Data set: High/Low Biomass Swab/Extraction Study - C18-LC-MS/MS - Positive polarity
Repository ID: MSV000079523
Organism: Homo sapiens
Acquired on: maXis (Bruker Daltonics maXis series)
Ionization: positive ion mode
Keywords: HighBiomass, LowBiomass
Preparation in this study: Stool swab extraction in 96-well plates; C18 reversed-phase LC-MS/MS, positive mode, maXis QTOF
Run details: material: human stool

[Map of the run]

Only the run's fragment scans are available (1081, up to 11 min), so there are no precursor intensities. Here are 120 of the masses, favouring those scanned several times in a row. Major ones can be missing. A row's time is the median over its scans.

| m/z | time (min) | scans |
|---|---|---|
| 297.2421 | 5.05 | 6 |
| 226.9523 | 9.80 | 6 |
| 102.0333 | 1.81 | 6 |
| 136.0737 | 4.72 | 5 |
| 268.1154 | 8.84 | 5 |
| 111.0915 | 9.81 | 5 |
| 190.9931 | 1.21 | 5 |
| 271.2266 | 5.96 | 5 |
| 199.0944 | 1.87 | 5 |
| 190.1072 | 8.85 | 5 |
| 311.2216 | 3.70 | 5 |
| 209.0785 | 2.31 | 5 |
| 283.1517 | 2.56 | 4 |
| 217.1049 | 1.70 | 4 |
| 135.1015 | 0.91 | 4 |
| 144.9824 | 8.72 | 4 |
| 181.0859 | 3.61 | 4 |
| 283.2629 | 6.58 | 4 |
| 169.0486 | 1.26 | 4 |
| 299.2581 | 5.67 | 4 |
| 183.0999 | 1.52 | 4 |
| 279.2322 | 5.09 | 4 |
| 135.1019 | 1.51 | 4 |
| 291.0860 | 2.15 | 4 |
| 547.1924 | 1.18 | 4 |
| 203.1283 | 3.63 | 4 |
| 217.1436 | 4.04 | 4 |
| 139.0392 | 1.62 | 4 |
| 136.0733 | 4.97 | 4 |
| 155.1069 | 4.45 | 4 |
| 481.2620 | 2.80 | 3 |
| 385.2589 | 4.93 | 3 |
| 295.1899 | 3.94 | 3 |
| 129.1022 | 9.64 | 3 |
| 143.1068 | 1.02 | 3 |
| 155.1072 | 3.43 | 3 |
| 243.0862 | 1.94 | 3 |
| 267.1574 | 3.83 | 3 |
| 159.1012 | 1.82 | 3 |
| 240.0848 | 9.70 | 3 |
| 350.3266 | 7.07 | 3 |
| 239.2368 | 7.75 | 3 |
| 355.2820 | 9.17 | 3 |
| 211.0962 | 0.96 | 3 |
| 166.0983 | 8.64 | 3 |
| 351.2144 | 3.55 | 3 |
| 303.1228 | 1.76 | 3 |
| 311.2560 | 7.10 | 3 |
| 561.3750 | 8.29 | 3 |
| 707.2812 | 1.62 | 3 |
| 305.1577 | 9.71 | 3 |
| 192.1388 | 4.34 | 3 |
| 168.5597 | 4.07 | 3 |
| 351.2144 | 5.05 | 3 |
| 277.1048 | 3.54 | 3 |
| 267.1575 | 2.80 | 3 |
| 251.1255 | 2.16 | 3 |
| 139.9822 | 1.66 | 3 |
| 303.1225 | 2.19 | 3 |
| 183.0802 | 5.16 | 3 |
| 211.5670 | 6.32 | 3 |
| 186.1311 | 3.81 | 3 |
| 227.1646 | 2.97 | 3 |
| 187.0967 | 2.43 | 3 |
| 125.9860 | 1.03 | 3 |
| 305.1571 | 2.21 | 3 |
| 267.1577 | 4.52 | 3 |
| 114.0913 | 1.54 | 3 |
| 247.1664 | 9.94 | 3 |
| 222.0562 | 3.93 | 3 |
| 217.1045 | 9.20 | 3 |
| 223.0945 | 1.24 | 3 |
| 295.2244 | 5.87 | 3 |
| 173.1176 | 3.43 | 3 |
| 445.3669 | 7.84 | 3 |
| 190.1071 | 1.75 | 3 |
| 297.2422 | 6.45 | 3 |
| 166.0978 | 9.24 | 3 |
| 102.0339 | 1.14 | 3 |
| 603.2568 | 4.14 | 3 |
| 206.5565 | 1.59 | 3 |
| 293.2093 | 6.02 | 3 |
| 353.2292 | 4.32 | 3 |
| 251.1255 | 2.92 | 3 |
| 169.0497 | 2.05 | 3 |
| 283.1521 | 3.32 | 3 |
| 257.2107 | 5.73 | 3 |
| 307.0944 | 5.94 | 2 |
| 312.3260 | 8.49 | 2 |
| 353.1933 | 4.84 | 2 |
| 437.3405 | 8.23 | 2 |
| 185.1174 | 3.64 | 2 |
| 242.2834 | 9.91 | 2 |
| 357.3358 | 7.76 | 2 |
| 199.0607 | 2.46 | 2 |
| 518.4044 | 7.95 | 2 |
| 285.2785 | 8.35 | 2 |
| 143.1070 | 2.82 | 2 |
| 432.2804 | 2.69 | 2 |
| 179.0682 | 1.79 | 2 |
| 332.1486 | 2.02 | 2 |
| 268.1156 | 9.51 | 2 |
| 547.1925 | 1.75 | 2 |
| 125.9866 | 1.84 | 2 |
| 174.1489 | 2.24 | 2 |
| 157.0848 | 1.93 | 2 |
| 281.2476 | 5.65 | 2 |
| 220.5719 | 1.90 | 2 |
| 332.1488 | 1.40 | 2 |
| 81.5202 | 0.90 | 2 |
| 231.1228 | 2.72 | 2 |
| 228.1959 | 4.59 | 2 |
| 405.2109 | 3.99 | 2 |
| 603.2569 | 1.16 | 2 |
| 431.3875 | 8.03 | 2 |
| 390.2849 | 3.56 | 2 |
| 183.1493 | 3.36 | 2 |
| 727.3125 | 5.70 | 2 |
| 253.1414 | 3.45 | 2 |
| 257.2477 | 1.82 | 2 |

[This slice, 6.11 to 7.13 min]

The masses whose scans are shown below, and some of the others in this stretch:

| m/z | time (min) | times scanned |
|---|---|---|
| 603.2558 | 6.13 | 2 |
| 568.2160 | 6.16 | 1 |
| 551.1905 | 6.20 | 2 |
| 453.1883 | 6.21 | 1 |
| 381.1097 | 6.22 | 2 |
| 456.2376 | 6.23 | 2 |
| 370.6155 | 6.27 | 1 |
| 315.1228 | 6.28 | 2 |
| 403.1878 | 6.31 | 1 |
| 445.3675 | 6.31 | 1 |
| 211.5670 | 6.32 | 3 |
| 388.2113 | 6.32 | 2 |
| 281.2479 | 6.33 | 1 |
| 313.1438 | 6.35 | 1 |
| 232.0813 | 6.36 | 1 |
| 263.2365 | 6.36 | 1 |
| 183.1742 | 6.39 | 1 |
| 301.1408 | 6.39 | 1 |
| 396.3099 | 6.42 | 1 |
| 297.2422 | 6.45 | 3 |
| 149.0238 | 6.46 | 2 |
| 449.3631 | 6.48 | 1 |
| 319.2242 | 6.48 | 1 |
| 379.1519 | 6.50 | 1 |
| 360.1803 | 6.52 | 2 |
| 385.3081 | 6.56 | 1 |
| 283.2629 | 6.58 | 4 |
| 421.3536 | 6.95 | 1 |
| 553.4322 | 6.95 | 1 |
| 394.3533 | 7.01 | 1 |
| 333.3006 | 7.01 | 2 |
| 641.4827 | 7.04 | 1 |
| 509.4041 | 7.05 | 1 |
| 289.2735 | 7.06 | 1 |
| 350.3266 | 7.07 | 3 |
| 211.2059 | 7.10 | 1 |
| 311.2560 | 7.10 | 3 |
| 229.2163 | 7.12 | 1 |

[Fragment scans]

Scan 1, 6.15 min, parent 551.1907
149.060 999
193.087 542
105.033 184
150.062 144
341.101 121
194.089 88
Ion C30H31O10+, likely [M+H]+ of C30H30O10; structure open. Confidence 0.95. Likely class: Benzene and substituted derivatives.
Assigned peaks:
  105.033 = C7H5O+
  149.060 = C9H9O2+
  193.087 = C11H13O3+
  341.101 = C19H17O6+
Possible structures for C30H30O10 [M+H]+ (probability):
  O=C(OCCOCCOC(=O)c1ccccc1C(=O)OCCOCCOC(=O)c1ccccc1)c1ccccc1 (in silico) 0.22
  something else 0.78

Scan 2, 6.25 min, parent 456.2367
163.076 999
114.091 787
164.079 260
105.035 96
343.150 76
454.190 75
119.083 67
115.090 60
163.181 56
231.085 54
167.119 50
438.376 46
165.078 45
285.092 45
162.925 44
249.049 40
Tentative composition C26H34NO6+. This scan alone may not settle the call. Confidence 0.75.
Assigned peaks:
  105.035 = C7H5O+
  114.091 = C6H12NO+
  163.076 = C10H11O2+
  231.085 = C10H15O6+

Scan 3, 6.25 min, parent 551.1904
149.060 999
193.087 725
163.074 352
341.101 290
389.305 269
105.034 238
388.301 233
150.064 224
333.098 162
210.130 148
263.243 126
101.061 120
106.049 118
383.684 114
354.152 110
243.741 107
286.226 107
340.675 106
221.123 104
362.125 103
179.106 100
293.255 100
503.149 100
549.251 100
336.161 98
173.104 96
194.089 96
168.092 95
Ion C30H31O10+, likely [M+H]+ of C30H30O10; structure open. Confidence 0.89. Likely class: Benzene and substituted derivatives. This scan alone may not settle the call.
Assigned peaks:
  101.061 = C5H9O2+
  105.034 = C7H5O+
  149.060 = C9H9O2+
  179.106 = C11H15O2+
  193.087 = C11H13O3+
  333.098 = C17H17O7+
  341.101 = C19H17O6+
Possible structures for C30H30O10 [M+H]+ (probability):
  O=C(OCCOCCOC(=O)c1ccccc1C(=O)OCCOCCOC(=O)c1ccccc1)c1ccccc1 (in silico) 0.18
  something else 0.82

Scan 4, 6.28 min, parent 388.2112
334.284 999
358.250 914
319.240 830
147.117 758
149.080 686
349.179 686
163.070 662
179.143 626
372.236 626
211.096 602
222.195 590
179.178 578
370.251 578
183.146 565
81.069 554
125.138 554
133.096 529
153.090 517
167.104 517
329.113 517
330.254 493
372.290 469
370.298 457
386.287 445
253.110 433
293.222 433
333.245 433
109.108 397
By mass alone: 147.117 C11H15+, 133.096 C5H13N2O2+.

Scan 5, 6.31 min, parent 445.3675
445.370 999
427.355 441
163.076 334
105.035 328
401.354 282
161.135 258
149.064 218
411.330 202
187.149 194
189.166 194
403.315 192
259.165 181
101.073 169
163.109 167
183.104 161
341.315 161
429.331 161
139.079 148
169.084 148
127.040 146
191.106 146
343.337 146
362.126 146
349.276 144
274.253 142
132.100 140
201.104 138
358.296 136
Tentative composition C29H49O3+. Much of the strong signal is not assigned to this ion.

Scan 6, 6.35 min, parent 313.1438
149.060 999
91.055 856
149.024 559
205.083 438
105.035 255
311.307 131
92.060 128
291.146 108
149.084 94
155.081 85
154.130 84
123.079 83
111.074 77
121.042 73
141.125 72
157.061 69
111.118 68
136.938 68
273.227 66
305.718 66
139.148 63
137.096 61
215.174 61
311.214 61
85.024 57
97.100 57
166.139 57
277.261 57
Ion C19H21O4+, likely [M+H]+ of C19H20O4; structure open. Confidence 0.99.
Assigned peaks:
  91.055 = C7H7+
  105.035 = C7H5O+
  111.118 = C8H15+
  123.079 = C8H11O+ (loss of C11H10O3)
  137.096 = C9H13O+ (loss of C10H8O3)
  149.024 = C8H5O3+ (loss of C11H16O)
  149.060 = C9H9O2+ (loss of C10H12O2)
Possible structures for C19H20O4 [M+H]+ (probability):
  Benzyl butyl phthalate, CCCCOC(=O)c1ccccc1C(=O)OCc1ccccc1 0.32
  Neopentyl glycol dibenzoate, CC(C)(COC(=O)c1ccccc1)COC(=O)c1ccccc1 0.16
  something else 0.52

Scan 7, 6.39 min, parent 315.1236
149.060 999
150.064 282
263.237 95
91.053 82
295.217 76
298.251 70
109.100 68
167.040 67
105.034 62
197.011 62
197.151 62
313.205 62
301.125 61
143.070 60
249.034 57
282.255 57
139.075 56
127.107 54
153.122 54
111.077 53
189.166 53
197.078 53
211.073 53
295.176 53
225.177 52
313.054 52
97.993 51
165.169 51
Tentative composition C18H19O5+. Confidence 0.54.
Assigned peaks:
  91.053 = C7H7+
  105.034 = C7H5O+
  109.100 = C8H13+
  139.075 = C8H11O2+ (loss of C10H8O3)
  143.070 = C7H11O3+ (loss of C11H8O2)
  149.060 = C9H9O2+ (loss of C9H10O3)
Possible structures for C18H18O5 [M+H]+ (probability):
  Diethylene glycol dibenzoate, O=C(OCCOCCOC(=O)c1ccccc1)c1ccccc1 0.21
  something else 0.79

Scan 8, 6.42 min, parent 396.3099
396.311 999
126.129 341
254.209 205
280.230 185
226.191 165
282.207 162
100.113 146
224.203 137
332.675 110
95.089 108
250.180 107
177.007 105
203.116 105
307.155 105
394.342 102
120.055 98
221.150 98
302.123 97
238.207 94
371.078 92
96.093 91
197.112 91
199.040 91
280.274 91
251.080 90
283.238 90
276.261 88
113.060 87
By mass alone: 126.129 C8H16N+, 100.113 C6H14N+.

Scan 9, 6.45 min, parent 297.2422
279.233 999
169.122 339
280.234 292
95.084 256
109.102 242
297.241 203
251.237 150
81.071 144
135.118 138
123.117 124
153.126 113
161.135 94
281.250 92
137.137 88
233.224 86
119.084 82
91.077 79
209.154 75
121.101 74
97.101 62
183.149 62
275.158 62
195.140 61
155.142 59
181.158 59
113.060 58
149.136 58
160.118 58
Composition C18H33O3+; not identified further. Confidence 1.00.
Assigned peaks:
  81.071 = C6H9+
  95.084 = C7H11+
  97.101 = C7H13+
  109.102 = C8H13+ (loss of C10H20O3)
  113.060 = C6H9O2+ (loss of C12H24O)
  121.101 = C9H13+ (loss of C9H20O3)
  123.117 = C9H15+ (loss of C9H18O3)
  135.118 = C10H15+ (loss of C8H18O3)
  169.122 = C10H17O2+ (loss of C8H16O)
  181.158 = C12H21O+ (loss of C6H12O2)
  209.154 = C13H21O2+ (loss of C5H12O)
  251.237 = C17H31O+ (loss of CH2O2)
  279.233 = C18H31O2+ (loss of H2O)
  297.241 = C18H33O3+ (precursor)

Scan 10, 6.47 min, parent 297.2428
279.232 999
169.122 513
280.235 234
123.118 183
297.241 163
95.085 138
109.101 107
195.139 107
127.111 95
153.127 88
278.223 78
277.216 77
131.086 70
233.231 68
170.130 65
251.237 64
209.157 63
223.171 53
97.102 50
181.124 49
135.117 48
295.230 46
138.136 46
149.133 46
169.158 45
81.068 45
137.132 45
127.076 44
Composition C18H33O3+; not identified further. Confidence 1.00.
Assigned peaks:
  81.068 = C6H9+
  95.085 = C7H11+
  97.102 = C7H13+
  109.101 = C8H13+ (loss of C10H20O3)
  123.118 = C9H15+ (loss of C9H18O3)
  127.076 = C7H11O2+ (loss of C11H22O)
  127.111 = C8H15O+ (loss of C10H18O2)
  131.086 = C10H11+
  135.117 = C10H15+ (loss of C8H18O3)
  137.132 = C10H17+ (loss of C8H16O3)
  149.133 = C11H17+ (loss of C7H16O3)
  153.127 = C10H17O+ (loss of C8H16O2)
  169.122 = C10H17O2+ (loss of C8H16O)
  169.158 = C11H21O+ (loss of C7H12O2)
  195.139 = C12H19O2+ (loss of C6H14O)
  223.171 = C14H23O2+ (loss of C4H10O)
  251.237 = C17H31O+ (loss of CH2O2)
  279.232 = C18H31O2+ (loss of H2O)
  297.241 = C18H33O3+ (precursor)

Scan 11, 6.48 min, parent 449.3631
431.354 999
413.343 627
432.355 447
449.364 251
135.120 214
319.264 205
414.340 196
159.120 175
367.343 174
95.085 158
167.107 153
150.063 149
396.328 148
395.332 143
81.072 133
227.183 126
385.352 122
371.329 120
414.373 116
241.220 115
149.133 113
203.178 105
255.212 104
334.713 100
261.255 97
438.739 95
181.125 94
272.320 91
Composition C28H49O4+; not identified further. Confidence 0.95.
Assigned peaks:
  95.085 = C7H11+
  149.133 = C11H17+
  167.107 = C10H15O2+
  319.264 = C21H35O2+ (loss of C7H14O2)
  371.329 = C26H43O+ (loss of C2H6O3)
  395.332 = C28H43O+ (loss of 3 H2O)
  413.343 = C28H45O2+ (loss of 2 H2O)
  431.354 = C28H47O3+ (loss of H2O)
  449.364 = C28H49O4+ (precursor)
Possible structures for C28H48O4 [M+H]+ (probability):
  Typhasterol, CC(C)C(C)C(O)C(O)C(C)C1CCC2C3CC(=O)C4CC(O)CCC4(C)C3CCC12C 0.10
  CC(C)CCCC(C)C1CCC2C(CC(=O)O)C(C3(C)CCC(O)CC3=O)CCC2(C)C1 0.04
  CC(CCC(C)C(C)(C)O)C1CCC2C3CC(=O)C4(O)CC(O)CCC4(C)C3CCC12C 0.03
  something else 0.83

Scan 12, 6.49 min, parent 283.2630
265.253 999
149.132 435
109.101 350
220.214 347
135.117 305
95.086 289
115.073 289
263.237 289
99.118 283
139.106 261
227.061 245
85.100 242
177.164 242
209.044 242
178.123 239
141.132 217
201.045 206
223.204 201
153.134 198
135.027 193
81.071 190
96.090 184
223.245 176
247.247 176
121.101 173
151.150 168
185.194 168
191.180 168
Composition C18H35O2+; not identified further. Much of the strong signal is not assigned to this ion.

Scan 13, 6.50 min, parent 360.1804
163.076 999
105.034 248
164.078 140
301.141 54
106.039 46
Composition C20H26NO5+; not identified further. This scan alone may not settle the call. Confidence 0.92.
Assigned peaks:
  105.034 = C7H5O+
  163.076 = C10H11O2+ (loss of C10H15NO3)
  301.141 = C18H21O4+ (loss of C2H5NO)

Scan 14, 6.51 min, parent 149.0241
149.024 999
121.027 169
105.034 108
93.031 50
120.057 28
Composition C8H5O3+; not identified further. This scan alone may not settle the call.

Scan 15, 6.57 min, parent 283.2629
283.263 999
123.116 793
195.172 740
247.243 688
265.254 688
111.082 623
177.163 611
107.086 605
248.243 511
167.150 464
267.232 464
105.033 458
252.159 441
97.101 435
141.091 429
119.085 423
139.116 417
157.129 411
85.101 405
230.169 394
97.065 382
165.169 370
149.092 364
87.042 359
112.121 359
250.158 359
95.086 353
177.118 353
Tentative composition C18H35O2+. Much of the strong signal is not assigned to this ion.

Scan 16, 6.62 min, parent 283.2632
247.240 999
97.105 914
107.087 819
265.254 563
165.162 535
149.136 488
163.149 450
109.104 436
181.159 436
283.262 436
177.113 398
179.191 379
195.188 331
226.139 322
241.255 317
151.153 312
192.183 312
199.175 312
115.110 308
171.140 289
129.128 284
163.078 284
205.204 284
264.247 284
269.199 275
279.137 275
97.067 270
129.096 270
Composition C18H35O2+; not identified further. Much of the strong signal is not assigned to this ion.

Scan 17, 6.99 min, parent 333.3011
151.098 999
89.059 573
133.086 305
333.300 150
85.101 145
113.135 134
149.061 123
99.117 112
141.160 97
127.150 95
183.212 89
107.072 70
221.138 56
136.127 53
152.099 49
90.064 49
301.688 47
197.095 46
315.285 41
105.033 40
Composition C19H41O4+; not identified further. Confidence 1.00. Likely class: Organooxygen compounds.
Assigned peaks:
  85.101 = C6H13+
  99.117 = C7H15+
  107.072 = C4H11O3+
  151.098 = C6H15O4+ (loss of C13H26)
  183.212 = C13H27+ (loss of C6H14O4)
  333.300 = C19H41O4+ (precursor)

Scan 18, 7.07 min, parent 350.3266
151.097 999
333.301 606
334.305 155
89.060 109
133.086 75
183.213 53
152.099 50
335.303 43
Ion C19H44NO4+, likely [M+NH4]+ of C19H40O4; structure open. Confidence 0.94. Likely class: Organooxygen compounds.
Assigned peaks:
  151.097 = C6H15O4+ (loss of C13H29N)
  183.213 = C13H27+
  333.301 = C19H41O4+ (loss of NH3)
Possible structures for C19H40O4 [M+NH4]+ (probability):
  2-[2-(2-tridecoxyethoxy)ethoxy]ethanol, CCCCCCCCCCCCCOCCOCCOCCO 0.50
  something else 0.50

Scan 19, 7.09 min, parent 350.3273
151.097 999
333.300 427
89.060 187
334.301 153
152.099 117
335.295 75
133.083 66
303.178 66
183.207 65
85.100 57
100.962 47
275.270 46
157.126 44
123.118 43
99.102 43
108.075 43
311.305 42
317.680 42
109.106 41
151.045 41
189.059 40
Ion C19H44NO4+, likely [M+NH4]+ of C19H40O4; structure open. Confidence 0.74. Likely class: Organooxygen compounds.
Assigned peaks:
  85.100 = C6H13+
  123.118 = C9H15+
  151.097 = C6H15O4+ (loss of C13H29N)
  333.300 = C19H41O4+ (loss of NH3)
Possible structures for C19H40O4 [M+NH4]+ (probability):
  2-[2-(2-tridecoxyethoxy)ethoxy]ethanol, CCCCCCCCCCCCCOCCOCCOCCO 0.45
  something else 0.55

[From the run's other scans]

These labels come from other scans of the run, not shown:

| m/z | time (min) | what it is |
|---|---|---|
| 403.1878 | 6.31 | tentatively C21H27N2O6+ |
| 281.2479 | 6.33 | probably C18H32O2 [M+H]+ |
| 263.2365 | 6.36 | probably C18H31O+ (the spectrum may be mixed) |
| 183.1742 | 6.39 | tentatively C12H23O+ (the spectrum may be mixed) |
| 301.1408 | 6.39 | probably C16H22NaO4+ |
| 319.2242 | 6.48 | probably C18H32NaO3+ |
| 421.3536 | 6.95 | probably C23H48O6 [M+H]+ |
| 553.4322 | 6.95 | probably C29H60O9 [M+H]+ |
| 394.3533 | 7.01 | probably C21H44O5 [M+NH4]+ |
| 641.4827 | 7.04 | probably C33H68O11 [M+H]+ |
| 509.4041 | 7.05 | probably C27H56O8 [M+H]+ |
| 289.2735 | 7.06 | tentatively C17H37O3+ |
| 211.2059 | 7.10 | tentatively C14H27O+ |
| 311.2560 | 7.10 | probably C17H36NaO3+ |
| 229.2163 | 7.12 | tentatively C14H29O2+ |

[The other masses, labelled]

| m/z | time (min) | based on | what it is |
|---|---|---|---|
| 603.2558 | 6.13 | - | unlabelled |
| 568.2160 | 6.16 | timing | probably [M+NH4]+ of the molecule that gives 551.1905 (C30H30O10) |
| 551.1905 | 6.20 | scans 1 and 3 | probably C30H30O10 [M+H]+ |
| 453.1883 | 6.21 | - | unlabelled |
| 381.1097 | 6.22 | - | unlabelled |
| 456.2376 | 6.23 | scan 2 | tentatively C26H34NO6+ |
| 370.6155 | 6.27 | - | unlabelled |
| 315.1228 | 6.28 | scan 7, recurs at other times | tentatively C18H19O5+ (perhaps background, or a peak's tail) |
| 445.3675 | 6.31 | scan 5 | tentatively C29H49O3+ (the spectrum may be mixed) |
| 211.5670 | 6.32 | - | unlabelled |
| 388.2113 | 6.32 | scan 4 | unlabelled |
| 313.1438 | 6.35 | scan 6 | probably C19H20O4 [M+H]+ |
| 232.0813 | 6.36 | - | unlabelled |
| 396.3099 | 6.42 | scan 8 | unlabelled |
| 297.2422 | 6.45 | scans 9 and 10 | C18H33O3+ |
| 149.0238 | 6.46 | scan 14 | probably C8H5O3+ |
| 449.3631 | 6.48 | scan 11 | C28H49O4+ |
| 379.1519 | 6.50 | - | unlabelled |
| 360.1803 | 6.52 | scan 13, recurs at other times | probably C20H26NO5+ (perhaps background, or a peak's tail) |
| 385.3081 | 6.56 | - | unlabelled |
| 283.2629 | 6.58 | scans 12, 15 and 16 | probably C18H35O2+ (the spectrum may be mixed) |
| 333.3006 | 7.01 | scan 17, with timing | probably [M+H]+ of the molecule that gives 350.3266 (C19H40O4) |
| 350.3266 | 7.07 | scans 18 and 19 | probably C19H40O4 [M+NH4]+ |

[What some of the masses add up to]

- At 6.20 min, 2 masses probably come from one molecule, C30H30O10: 551.1905 [M+H]+ and 568.2160 [M+NH4]+.
- At 7.07 min, 2 masses probably come from one molecule, C19H40O4: 350.3266 [M+NH4]+ and 333.3006 [M+H]+.